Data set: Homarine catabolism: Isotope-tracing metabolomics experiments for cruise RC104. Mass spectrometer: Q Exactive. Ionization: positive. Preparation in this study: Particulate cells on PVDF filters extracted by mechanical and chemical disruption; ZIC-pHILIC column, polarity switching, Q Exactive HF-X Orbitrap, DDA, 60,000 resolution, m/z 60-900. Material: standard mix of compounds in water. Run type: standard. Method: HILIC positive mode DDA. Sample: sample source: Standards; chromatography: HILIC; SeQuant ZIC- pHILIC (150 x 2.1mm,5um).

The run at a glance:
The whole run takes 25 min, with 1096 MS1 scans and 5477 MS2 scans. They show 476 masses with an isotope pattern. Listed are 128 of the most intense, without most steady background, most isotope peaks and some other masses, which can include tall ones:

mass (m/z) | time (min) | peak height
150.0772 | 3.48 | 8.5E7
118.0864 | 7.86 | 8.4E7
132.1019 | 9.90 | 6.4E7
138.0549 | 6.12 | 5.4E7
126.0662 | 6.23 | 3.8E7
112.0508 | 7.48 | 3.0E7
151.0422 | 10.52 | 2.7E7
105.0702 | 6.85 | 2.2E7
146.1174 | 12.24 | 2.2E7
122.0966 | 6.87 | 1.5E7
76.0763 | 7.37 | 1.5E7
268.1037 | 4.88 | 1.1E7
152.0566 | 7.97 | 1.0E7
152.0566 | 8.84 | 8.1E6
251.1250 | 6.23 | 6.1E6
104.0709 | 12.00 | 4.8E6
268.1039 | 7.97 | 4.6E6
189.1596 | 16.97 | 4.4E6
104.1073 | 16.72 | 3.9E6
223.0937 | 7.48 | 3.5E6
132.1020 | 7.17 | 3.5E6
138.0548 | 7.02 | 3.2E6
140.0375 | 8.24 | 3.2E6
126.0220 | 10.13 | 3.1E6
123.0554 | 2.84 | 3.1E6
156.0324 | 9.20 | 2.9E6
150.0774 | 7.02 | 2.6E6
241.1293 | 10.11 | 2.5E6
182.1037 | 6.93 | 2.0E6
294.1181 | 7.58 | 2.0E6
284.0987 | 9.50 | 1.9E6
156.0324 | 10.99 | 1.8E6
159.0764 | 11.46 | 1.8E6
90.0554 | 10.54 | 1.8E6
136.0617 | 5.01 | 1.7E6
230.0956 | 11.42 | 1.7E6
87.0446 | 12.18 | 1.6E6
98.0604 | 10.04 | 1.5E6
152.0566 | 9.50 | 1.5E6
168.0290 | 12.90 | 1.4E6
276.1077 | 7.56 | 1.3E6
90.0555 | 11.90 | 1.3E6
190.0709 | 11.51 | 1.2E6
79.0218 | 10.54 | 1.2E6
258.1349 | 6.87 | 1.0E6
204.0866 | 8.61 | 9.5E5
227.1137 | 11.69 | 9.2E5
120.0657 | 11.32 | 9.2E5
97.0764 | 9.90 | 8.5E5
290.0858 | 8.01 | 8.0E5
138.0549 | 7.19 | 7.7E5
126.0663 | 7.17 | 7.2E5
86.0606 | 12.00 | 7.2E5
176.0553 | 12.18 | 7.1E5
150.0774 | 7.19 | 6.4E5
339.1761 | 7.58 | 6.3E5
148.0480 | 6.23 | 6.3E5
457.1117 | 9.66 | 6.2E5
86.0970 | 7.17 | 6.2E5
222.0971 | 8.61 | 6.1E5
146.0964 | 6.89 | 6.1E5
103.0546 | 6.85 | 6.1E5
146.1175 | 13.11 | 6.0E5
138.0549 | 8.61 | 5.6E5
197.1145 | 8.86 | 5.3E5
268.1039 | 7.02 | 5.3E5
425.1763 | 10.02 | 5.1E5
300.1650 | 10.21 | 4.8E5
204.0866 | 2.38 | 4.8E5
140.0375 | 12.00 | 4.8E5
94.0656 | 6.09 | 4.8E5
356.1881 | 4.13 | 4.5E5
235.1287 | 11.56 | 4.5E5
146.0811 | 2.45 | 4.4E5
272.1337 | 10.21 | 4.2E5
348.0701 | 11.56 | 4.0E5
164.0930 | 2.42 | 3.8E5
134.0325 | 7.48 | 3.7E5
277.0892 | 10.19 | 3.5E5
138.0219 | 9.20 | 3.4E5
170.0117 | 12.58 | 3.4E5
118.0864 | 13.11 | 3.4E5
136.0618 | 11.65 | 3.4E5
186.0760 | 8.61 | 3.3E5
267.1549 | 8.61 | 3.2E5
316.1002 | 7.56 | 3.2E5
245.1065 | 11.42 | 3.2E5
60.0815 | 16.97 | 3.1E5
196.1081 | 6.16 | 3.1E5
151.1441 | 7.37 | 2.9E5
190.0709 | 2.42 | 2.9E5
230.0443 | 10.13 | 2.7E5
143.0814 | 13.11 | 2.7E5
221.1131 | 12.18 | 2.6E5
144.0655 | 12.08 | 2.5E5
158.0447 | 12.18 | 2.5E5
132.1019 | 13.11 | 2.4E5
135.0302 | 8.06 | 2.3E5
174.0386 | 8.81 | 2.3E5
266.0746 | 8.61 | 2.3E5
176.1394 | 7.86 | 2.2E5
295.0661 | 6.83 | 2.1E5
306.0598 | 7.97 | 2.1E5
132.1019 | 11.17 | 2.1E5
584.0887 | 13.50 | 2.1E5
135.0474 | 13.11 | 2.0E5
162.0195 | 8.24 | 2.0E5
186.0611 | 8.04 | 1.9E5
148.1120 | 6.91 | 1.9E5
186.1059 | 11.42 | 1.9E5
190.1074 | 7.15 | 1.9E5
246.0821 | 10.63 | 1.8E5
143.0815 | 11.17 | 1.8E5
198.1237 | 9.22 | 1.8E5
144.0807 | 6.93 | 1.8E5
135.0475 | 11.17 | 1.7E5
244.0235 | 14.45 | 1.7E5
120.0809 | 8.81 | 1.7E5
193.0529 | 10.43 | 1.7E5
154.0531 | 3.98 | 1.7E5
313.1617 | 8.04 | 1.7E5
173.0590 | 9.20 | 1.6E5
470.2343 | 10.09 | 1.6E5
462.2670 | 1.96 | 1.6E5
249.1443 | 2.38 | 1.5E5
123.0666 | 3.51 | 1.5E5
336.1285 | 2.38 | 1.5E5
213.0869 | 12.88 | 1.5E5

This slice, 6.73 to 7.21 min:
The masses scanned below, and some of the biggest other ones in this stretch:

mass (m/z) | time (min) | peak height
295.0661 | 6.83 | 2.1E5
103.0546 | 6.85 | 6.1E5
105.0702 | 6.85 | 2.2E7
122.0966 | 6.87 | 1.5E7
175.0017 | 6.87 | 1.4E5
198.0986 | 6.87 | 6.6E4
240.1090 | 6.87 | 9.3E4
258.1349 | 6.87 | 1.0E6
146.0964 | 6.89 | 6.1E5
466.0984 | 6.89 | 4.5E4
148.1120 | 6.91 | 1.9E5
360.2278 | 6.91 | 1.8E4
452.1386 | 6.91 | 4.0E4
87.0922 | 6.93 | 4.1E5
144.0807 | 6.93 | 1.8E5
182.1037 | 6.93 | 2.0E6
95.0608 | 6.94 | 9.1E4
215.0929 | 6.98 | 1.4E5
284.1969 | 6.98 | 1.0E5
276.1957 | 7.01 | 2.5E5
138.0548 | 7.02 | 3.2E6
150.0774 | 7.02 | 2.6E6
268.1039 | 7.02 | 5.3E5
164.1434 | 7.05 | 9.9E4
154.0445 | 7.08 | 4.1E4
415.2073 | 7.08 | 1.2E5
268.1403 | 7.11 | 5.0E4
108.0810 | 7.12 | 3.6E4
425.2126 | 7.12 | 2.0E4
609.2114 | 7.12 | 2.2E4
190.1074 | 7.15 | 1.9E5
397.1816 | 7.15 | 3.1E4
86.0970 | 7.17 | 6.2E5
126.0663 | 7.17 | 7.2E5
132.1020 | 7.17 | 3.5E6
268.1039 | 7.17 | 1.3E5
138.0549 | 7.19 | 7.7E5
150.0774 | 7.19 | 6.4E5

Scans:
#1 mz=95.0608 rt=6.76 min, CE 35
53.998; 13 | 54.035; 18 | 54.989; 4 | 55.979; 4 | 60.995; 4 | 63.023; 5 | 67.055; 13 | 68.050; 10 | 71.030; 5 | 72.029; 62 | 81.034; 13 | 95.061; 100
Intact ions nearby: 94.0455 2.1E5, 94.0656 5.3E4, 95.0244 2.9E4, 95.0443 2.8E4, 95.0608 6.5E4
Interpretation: Small ions: 63.023 C5H3+. Formula: undetermined. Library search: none. The spectrum may be mixed.

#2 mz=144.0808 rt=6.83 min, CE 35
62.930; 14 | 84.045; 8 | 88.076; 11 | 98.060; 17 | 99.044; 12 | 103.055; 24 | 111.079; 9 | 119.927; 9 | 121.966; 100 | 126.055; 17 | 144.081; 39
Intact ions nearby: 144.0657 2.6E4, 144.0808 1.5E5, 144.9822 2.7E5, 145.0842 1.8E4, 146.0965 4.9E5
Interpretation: Ion formula C10H10N+; adduct and structure open. This ion alone may not settle the call.

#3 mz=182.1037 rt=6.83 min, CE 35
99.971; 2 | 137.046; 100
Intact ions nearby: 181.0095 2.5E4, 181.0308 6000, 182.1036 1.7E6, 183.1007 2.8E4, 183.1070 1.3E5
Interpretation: Best ion formula, uncertain: C7H12N5O+. Confidence 0.75.
Annotated peaks: 137.046 C5H5N4O+ (C2H7N lost)

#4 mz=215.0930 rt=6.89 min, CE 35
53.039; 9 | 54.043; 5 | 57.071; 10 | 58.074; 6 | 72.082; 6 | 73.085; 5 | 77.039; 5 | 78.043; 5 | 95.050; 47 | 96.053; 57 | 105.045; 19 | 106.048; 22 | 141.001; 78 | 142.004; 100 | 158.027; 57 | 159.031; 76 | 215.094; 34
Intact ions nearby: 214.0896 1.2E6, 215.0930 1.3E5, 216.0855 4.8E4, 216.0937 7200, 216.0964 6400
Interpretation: Mass differences fit C4H8 to 159.031. Small ions: 105.045 C6H5N2+, 95.050 C6H7O+. Formula: undetermined. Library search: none.

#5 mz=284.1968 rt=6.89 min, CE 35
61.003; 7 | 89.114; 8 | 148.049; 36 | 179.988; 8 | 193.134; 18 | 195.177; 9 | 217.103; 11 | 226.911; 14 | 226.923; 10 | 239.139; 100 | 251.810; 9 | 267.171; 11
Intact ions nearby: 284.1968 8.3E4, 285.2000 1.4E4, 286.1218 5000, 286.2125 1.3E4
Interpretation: Best ion formula, uncertain: C14H26N3O3+. Confidence 0.70.
Annotated peaks: 193.134 C11H17N2O+ (C3H9NO2 lost) | 239.139 C12H19N2O3+ (C2H7N lost) | 267.171 C14H23N2O3+ (NH3 lost)

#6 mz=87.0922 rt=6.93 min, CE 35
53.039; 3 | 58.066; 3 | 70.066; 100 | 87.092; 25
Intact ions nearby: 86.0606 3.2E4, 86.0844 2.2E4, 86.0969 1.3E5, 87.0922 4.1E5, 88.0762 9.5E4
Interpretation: Ion C4H11N2+, likely [M+H]+ of C4H10N2; structure open. Confidence 0.85.
Annotated peaks: 70.066 C4H8N+ (NH3 lost) | 87.092 C4H11N2+ precursor
Structure candidates for C4H10N2 [M+H]+, most likely first: 2-methylprop-1-ene-1,1-diamine, CC(C)=C(N)N, p=0.11 | 1-imino-2-methylpropan-2-amine, CC(C)(N)C=N, p=0.04 | but-3-ene-1,1-diamine, C=CCC(N)N, p=0.04 | 2-(methylideneamino)propan-2-amine, C=NC(C)(C)N, p=0.04 | pyrrolidin-3-amine, NC1CCNC1, p=0.03 | something else, p=0.74

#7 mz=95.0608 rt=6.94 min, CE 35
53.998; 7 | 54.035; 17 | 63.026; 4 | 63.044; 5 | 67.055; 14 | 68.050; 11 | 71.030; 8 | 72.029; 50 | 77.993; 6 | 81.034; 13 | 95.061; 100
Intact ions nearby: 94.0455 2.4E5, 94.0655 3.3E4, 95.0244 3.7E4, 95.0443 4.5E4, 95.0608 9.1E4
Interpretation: Formula: undetermined. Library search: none. The spectrum may be mixed.

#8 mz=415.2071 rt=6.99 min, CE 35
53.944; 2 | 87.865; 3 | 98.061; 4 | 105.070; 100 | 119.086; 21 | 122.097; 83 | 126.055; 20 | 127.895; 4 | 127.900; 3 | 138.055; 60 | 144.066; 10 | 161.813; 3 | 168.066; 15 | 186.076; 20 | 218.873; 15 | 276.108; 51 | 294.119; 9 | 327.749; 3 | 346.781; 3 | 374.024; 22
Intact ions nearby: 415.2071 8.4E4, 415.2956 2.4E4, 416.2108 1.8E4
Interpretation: Tentative formulas, best first: C19H31N2O8+ 0.75. Under C19H31N2O8+: fragment formulas: 294.119 C11H20NO8+, 276.108 C11H18NO7+, 186.076 C8H12NO4+, 168.066 C8H10NO3+, 144.066 C6H10NO3+, 138.055 C7H8NO2+, 126.055 C6H8NO2+, 122.097 C8H12N+, 119.086 C9H11+, 105.070 C8H9+. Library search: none.

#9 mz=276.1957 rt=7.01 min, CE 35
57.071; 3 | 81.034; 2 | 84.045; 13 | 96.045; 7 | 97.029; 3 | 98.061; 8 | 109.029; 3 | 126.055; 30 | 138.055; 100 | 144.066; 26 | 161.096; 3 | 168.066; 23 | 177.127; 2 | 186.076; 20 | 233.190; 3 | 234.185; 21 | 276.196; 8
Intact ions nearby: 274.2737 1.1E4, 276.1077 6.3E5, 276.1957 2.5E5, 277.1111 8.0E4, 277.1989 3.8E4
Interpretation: Best ion formula, uncertain: C17H26NO2+. Confidence 0.69. The spectrum may be mixed.
Annotated peaks: 84.045 C4H6NO+ | 96.045 C5H6NO+ | 98.061 C5H8NO+ | 126.055 C6H8NO2+ | 138.055 C7H8NO2+ | 234.185 C15H24NO+ (C2H2O lost) | 276.196 C17H26NO2+ precursor

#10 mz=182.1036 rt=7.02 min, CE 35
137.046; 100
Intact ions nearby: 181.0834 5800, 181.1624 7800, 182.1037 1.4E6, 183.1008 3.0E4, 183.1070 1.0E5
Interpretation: Best ion formula, uncertain: C7H12N5O+. Confidence 0.78.
Annotated peaks: 137.046 C5H5N4O+ (C2H7N lost)

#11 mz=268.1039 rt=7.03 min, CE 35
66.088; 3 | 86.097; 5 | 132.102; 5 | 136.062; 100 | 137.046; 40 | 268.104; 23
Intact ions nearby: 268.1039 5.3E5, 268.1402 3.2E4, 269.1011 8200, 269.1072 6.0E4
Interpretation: Likely Adenosine, Nc1ncnc2c1ncn2C1OC(CO)C(O)C1O (C10H13N5O4, [M+H]+). Confidence 0.81.
Annotated peaks: 136.062 C5H6N5+ protonated adenine | 137.046 C5H5N4O+ | 268.104 C10H14N5O4+ precursor
Structure candidates for C10H13N5O4 [M+H]+, most likely first: Adenosine, Nc1ncnc2c1ncn2C1OC(CO)C(O)C1O, p=0.81 | something else, p=0.19

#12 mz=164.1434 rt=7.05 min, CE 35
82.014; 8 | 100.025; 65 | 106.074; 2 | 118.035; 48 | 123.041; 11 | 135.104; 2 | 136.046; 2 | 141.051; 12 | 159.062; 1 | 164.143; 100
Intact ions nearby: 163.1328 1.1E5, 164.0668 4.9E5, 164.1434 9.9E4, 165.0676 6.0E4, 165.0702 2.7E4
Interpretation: Best ion formula, uncertain: C11H18N+. This spectrum alone may not be enough to confirm it. Much of the strong signal is not assigned to this ion. The spectrum may be mixed.

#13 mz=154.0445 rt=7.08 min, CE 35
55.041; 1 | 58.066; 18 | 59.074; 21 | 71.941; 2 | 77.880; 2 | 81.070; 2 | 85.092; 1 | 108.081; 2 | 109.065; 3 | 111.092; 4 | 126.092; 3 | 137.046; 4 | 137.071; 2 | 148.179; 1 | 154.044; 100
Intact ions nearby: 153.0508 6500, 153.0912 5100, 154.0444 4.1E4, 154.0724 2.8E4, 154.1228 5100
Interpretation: Small ions: 109.065 C7H9O+, 81.070 C6H9+. Formula: undetermined. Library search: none.

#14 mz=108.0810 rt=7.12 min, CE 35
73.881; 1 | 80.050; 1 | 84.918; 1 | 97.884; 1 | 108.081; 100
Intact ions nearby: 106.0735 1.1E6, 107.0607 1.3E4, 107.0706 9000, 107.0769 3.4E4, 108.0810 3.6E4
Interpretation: Best ion formula, uncertain: C7H10N+. A better scan would help confirm this.

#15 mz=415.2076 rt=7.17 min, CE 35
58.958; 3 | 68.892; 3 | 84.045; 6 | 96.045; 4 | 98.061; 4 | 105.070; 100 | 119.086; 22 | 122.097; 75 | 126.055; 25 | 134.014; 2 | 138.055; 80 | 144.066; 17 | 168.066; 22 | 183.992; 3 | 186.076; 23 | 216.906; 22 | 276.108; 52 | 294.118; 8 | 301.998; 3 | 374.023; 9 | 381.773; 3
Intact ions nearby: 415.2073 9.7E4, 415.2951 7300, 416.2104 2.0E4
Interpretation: Tentative formulas, best first: C19H31N2O8+ 0.59. Under C19H31N2O8+: assigned product ions: 294.118 C11H20NO8+, 276.108 C11H18NO7+, 186.076 C8H12NO4+, 168.066 C8H10NO3+, 144.066 C6H10NO3+, 138.055 C7H8NO2+, 126.055 C6H8NO2+, 122.097 C8H12N+, 119.086 C9H11+, 105.070 C8H9+, 84.045 C4H6NO+. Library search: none.

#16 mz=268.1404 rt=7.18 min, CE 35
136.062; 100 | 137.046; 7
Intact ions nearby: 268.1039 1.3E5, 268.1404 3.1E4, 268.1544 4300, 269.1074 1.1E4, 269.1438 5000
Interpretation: Best ion formula, uncertain: C11H18N5O3+. Confidence 0.78. The spectrum may be mixed.
Annotated peaks: 136.062 C5H6N5+ | 137.046 C5H5N4O+

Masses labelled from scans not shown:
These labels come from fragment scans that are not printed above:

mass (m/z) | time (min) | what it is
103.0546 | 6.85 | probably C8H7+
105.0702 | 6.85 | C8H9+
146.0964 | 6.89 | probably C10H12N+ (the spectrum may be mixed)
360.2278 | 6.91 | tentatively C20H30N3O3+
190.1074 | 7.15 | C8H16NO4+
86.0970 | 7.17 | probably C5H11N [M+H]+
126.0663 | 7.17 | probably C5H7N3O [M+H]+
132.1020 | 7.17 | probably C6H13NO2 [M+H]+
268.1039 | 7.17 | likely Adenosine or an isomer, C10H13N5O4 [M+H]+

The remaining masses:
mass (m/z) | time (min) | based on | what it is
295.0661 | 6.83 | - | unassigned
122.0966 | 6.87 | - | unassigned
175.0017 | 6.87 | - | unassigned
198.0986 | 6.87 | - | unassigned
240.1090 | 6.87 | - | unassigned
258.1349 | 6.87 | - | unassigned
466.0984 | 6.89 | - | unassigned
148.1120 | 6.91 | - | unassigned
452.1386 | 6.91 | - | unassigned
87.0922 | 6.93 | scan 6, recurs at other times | probably C4H10N2 [M+H]+ (perhaps background, or a peak's tail)
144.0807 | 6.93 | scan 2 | probably C10H10N+
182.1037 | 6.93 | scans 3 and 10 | tentatively C7H12N5O+
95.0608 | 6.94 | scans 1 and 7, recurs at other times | unassigned (perhaps background, or a peak's tail)
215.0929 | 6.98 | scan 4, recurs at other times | unassigned (perhaps background, or a peak's tail)
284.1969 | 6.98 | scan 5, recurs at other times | tentatively C14H26N3O3+ (perhaps background, or a peak's tail)
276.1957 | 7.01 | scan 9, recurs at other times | tentatively C17H26NO2+ (the spectrum may be mixed) (perhaps background, or a peak's tail)
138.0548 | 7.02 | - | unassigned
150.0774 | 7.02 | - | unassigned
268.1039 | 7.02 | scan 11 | likely Adenosine, C10H13N5O4 [M+H]+
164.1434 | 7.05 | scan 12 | tentatively C11H18N+ (the spectrum may be mixed)
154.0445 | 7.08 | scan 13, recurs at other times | unassigned (perhaps background, or a peak's tail)
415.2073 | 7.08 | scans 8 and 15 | unassigned
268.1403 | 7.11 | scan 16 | tentatively C11H18N5O3+ (the spectrum may be mixed)
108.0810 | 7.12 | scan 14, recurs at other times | tentatively C7H10N+ (perhaps background, or a peak's tail)
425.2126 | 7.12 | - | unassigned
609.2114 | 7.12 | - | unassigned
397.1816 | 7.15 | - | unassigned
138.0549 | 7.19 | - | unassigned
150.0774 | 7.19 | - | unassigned